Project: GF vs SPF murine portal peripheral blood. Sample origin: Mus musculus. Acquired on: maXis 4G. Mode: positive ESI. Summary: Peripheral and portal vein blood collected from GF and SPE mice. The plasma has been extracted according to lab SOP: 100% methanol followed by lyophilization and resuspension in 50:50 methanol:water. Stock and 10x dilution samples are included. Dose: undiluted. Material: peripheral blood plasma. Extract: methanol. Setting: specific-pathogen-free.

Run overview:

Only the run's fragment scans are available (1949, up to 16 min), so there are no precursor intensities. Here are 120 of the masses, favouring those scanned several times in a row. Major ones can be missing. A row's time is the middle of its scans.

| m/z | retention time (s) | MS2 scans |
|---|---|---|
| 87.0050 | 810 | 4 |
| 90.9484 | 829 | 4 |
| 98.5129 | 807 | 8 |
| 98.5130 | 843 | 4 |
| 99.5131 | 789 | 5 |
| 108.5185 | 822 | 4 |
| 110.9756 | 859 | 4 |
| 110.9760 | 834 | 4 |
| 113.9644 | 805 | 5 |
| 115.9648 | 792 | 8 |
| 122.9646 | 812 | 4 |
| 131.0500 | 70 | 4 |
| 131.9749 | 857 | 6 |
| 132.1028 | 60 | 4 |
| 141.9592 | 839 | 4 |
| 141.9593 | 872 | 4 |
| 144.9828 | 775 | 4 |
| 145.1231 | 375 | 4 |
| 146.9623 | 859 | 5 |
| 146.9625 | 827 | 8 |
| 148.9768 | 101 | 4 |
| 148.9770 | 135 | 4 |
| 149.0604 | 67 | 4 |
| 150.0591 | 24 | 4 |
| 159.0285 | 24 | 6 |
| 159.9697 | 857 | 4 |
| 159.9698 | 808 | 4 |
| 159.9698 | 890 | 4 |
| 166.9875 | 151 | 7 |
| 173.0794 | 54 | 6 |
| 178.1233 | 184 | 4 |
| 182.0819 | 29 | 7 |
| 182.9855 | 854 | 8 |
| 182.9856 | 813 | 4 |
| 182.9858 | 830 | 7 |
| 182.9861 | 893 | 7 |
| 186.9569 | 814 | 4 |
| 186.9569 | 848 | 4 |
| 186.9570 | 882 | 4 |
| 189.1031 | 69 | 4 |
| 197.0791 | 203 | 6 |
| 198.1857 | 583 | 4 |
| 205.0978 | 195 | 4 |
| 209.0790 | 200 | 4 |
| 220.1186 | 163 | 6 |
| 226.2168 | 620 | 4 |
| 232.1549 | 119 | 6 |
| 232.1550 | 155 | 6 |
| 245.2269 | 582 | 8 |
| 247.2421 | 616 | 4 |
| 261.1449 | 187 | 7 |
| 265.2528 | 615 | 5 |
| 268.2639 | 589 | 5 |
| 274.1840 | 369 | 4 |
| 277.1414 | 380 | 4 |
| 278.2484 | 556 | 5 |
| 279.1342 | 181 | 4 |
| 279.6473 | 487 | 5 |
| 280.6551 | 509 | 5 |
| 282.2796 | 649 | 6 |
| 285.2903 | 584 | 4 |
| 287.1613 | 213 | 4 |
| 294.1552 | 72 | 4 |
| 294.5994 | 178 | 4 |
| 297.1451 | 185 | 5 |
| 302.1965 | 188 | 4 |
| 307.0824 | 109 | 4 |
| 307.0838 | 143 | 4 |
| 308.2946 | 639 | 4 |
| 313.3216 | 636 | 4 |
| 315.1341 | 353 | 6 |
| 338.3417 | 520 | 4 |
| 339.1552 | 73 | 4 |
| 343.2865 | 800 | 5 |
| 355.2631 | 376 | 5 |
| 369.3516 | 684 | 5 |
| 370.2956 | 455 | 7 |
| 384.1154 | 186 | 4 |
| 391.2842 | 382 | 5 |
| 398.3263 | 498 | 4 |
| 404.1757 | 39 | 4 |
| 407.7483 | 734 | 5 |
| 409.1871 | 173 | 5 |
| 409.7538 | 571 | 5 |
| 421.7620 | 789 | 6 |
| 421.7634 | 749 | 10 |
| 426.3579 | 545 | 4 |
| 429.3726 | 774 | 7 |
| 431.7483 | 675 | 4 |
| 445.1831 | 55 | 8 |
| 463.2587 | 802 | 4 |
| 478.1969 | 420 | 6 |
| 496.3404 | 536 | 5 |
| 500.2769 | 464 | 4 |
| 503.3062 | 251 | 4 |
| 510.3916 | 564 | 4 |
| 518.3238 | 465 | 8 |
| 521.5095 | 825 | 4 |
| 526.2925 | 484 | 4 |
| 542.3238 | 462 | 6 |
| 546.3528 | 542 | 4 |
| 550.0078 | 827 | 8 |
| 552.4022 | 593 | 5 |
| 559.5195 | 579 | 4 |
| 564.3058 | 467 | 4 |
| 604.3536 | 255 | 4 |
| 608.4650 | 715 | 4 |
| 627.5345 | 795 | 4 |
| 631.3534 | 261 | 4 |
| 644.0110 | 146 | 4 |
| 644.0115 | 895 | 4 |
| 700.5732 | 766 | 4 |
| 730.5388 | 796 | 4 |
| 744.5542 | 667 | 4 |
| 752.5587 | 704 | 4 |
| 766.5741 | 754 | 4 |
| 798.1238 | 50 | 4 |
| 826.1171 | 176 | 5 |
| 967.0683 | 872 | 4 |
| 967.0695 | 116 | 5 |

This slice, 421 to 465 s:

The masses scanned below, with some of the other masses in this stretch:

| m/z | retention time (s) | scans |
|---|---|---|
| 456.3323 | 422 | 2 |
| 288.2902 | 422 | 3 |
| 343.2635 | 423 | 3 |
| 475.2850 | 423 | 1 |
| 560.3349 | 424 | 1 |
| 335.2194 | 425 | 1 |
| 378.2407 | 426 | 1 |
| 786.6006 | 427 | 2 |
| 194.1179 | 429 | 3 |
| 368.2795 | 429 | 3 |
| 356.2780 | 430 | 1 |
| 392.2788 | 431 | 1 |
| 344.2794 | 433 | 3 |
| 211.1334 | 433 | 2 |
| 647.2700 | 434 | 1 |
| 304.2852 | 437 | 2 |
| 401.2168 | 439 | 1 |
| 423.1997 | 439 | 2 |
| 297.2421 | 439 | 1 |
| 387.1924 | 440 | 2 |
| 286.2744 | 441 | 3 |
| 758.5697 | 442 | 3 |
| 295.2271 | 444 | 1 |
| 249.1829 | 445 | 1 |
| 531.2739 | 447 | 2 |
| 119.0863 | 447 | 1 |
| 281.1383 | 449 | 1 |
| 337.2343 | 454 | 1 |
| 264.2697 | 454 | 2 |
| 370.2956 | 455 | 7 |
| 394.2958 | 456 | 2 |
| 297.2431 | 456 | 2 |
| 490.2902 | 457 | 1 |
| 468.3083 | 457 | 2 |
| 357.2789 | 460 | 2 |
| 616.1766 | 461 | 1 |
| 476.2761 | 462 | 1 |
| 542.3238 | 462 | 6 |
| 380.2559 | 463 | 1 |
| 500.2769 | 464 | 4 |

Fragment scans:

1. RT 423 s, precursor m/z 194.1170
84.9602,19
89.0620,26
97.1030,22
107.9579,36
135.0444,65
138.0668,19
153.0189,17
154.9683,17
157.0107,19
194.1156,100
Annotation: Precursor loses C3H9N to 135.0444. Small ions: 138.0668 C6H8N3O+. No confident formula. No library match.

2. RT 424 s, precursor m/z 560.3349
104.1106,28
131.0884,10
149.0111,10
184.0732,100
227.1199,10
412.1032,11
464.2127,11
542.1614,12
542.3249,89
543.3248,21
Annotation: Tentatively the lipid PC 20:3 (C28H50NO8P, [M+H]+). Estimated probability 0.58.
Fragment ions: m/z 542.3249 C28H49NO7P+ (H2O lost)

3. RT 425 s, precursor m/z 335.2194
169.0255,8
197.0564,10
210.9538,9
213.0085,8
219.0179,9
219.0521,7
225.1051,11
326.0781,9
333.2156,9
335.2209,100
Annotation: No confident formula. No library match.

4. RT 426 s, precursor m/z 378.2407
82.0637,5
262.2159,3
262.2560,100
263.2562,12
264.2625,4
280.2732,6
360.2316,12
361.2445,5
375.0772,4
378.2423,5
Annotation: Ion formula C18H37NO5P+; adduct and structure open. Much of the strong signal is not assigned to this ion.

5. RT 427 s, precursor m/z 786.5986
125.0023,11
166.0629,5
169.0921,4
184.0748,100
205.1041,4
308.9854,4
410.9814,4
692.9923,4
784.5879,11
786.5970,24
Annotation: Fragments are those of a phosphatidylcholine. Mass fits PC 36:2, C44H84NO8P, as [M+H]+. Sum composition; the individual chains are not resolved.
Fragment ions: m/z 166.0629 C5H13NO3P+ | m/z 184.0748 C5H15NO4P+ | m/z 786.5970 C44H85NO8P+ (precursor)

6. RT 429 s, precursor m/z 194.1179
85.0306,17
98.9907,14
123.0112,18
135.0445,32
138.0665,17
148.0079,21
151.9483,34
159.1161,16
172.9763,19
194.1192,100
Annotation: Ion formula probably C11H16NO2+. A better scan would help confirm this. Much of the strong signal is not assigned to this ion.

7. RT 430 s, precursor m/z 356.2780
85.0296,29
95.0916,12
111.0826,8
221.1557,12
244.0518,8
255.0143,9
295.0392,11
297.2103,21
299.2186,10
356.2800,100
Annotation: Ion formula probably C20H38NO4+. A better scan would help confirm this.

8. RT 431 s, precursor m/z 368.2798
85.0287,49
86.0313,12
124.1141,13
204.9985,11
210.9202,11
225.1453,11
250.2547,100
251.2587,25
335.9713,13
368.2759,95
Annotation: Small ions: 85.0287 C4H5O2+. Ranked ion formulas (unconfirmed): C21H38NO4+, score 0.10. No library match.

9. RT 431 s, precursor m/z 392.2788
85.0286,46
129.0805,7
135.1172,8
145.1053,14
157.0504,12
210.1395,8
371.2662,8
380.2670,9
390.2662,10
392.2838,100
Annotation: Ion C23H38NO4+, likely [M+H]+ of C23H37NO4; structure open.

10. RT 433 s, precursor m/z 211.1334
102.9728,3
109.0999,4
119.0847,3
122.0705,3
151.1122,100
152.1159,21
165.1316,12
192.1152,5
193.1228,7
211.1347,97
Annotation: Ion formula probably C12H19O3+. A better scan would help confirm this. Estimated probability 0.90.
Fragment ions: m/z 151.1122 C10H15O+ (C2H4O2 lost) | m/z 193.1228 C12H17O2+ (H2O lost) | m/z 211.1347 C12H19O3+ (precursor)

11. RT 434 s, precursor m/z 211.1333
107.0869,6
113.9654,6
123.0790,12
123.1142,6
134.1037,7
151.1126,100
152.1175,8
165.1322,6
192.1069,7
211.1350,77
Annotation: Ion C12H19O3+, likely [M+H]+ of C12H18O3; structure open. Estimated probability 0.72.
Fragment ions: m/z 107.0869 C8H11+ | m/z 151.1126 C10H15O+ (C2H4O2 lost) | m/z 211.1350 C12H19O3+ (precursor)

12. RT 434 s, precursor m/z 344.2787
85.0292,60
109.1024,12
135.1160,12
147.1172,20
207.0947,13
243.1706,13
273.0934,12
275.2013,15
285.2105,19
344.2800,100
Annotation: Ion formula probably C19H38NO4+.

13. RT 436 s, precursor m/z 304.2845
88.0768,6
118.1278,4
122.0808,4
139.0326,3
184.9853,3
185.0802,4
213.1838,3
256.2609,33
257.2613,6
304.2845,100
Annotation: Ion formula probably C17H38NO3+.

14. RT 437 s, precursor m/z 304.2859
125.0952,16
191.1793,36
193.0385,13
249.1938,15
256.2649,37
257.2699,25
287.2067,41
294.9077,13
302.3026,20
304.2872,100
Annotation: Ion formula probably C17H38NO3+. A better scan would help confirm this.

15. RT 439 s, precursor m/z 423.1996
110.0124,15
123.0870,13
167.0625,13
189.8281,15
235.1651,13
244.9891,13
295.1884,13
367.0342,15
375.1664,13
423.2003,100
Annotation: Ion formula probably C20H32NaO8+. Another ion of the same compound would help confirm this.

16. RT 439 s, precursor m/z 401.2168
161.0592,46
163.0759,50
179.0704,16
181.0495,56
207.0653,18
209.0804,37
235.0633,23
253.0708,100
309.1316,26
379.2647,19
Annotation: Ion formula probably C20H33O8+.

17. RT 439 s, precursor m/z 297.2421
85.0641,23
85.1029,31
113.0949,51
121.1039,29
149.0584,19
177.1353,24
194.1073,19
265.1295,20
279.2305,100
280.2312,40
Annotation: Ion formula probably C18H33O3+. Much of the strong signal is not assigned to this ion.

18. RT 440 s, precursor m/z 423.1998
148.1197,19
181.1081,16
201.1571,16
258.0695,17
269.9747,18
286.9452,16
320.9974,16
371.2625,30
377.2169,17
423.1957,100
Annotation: No confident formula. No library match.

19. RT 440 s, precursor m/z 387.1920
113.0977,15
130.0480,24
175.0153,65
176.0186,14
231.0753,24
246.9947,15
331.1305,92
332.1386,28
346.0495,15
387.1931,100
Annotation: Ion formula probably C21H27N2O5+.

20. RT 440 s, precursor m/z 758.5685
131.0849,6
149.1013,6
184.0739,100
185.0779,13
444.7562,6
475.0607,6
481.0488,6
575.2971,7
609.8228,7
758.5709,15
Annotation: Lipid: PC 34:2 (C42H80NO8P, [M+H]+).
Fragment ions: m/z 184.0739 C5H15NO4P+ | m/z 758.5709 C42H81NO8P+ (precursor)

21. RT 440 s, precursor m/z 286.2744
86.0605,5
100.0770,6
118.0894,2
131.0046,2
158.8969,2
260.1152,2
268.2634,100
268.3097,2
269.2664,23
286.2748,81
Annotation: Ion formula C17H36NO2+; adduct and structure open. A better scan would help confirm this.

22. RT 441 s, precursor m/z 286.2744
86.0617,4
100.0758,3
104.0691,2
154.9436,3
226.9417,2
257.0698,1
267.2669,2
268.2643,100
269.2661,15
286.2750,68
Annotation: Ion C17H36NO2+, likely [M+H]+ of C17H35NO2; structure open. A better scan would help confirm this. Estimated probability 0.76.
Fragment ions: m/z 268.2643 C17H34NO+ (H2O lost) | m/z 286.2750 C17H36NO2+ (precursor)

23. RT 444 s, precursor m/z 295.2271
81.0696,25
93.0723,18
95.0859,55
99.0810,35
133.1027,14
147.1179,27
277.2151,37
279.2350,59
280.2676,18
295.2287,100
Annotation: Ion formula C18H31O3+; adduct and structure open.

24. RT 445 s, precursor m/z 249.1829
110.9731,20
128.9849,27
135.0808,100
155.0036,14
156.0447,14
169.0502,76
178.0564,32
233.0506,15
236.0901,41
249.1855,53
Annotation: No confident formula. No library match.

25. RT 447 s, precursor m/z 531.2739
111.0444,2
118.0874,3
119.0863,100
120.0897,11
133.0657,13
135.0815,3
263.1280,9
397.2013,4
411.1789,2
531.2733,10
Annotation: Small ions: 119.0863 C9H11+. Ranked ion formulas (unconfirmed): C25H43N2O8S+, score 0.32. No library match.

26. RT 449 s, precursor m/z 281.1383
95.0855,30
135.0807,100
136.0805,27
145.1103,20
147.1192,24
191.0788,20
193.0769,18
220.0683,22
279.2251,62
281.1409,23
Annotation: Ion formula C15H21O5+; adduct and structure open. Much of the strong signal is not assigned to this ion.

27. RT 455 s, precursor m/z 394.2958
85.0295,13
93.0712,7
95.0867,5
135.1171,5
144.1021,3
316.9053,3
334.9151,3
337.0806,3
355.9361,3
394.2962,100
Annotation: Ion formula probably C23H40NO4+.

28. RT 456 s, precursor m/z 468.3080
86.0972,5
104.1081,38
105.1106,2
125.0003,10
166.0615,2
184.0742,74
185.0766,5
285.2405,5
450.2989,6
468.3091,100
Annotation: [M+H]+ of LPC 14:0, C22H46NO7P (rule-based lipid annotation).
Fragment ions: m/z 86.0972 C5H12N+ | m/z 104.1081 C5H14NO+ | m/z 125.0003 C2H6O4P+ | m/z 184.0742 C5H15NO4P+ | m/z 450.2989 C22H45NO6P+ (H2O lost) | m/z 468.3091 C22H47NO7P+ (precursor)

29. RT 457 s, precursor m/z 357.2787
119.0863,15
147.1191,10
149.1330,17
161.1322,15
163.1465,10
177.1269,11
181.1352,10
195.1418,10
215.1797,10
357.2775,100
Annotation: Small ions: 149.1330 C11H17+, 119.0863 C9H11+. No confident formula. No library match.

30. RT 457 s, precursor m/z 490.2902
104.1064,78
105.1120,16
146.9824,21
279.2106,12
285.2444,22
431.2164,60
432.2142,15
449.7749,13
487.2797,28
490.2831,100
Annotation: Comes out with scan 28, and the two masses fit one molecule, C22H46NO7P, as [M+H]+ there and [M+Na]+ here. Without that clue: No confident formula. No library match.

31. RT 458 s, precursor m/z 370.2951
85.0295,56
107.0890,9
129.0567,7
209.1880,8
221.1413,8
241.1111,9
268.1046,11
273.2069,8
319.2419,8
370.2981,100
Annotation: Ion formula C21H40NO4+; adduct and structure open.

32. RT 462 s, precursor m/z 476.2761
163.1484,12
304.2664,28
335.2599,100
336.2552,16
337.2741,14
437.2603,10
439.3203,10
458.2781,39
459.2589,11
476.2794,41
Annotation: Ion formula probably C23H43NO7P+. Estimated probability 0.74. Likely class: Glycerophospholipids.
Fragment ions: m/z 163.1484 C12H19+ | m/z 304.2664 C20H34NO+ | m/z 335.2599 C21H35O3+ | m/z 336.2552 C20H34NO3+ | m/z 337.2741 C21H37O3+ | m/z 476.2794 C23H43NO7P+ (precursor)

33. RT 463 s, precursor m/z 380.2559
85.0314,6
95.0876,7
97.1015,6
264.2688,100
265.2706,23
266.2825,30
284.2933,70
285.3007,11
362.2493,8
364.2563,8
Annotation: Ion formula C18H39NO5P+; adduct and structure open. Much of the strong signal is not assigned to this ion.

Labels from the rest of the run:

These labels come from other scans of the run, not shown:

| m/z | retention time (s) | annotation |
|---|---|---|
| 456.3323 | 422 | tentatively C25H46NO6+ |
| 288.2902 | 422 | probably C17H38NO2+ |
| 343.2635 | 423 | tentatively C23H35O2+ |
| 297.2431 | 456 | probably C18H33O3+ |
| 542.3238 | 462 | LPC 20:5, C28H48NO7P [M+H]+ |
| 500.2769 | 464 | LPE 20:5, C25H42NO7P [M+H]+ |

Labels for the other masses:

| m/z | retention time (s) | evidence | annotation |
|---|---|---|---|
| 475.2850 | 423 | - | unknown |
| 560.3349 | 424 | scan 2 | tentatively PC 20:3, C28H50NO8P [M+H]+ |
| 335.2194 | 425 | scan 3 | unknown |
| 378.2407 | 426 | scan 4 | probably C18H37NO5P+ (the spectrum may be mixed) |
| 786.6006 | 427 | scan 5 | PC 36:2, C44H84NO8P [M+H]+ |
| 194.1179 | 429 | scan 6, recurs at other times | tentatively C11H16NO2+ (the spectrum may be mixed) (perhaps background, or a peak's tail) |
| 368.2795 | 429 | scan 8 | unknown |
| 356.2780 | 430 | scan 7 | tentatively C20H38NO4+ |
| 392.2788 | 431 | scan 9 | probably C23H37NO4 [M+H]+ |
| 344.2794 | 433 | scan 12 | tentatively C19H38NO4+ |
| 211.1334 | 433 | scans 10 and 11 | probably C12H18O3 [M+H]+ |
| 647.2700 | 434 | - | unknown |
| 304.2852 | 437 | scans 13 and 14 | tentatively C17H38NO3+ |
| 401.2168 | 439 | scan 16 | tentatively C20H33O8+ |
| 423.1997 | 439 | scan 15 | tentatively C20H32NaO8+ |
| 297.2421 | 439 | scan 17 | tentatively C18H33O3+ (the spectrum may be mixed) |
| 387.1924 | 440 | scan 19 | tentatively C21H27N2O5+ |
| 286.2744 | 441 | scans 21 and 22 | probably C17H35NO2 [M+H]+ |
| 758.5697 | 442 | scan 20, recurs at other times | PC 34:2, C42H80NO8P [M+H]+ (perhaps background, or a peak's tail) |
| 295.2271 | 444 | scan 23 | probably C18H31O3+ |
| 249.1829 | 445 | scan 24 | unknown |
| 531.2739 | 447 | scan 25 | unknown |
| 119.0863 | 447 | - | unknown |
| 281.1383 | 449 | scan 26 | probably C15H21O5+ (the spectrum may be mixed) |
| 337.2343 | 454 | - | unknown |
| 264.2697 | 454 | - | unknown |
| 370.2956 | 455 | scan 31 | probably C21H40NO4+ |
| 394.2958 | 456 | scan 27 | tentatively C23H40NO4+ |
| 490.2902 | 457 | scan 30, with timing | probably [M+Na]+ of the molecule that gives 468.3083 (LPC 14:0) |
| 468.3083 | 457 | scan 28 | LPC 14:0, C22H46NO7P [M+H]+ |
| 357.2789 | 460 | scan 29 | unknown |
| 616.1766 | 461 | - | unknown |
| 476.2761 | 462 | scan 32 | tentatively C23H43NO7P+ |
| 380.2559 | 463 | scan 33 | probably C18H39NO5P+ (the spectrum may be mixed) |

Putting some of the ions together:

- At 457 s, 2 masses probably come from one molecule, LPC 14:0 (C22H46NO7P): 468.3083 [M+H]+ and 490.2902 [M+Na]+.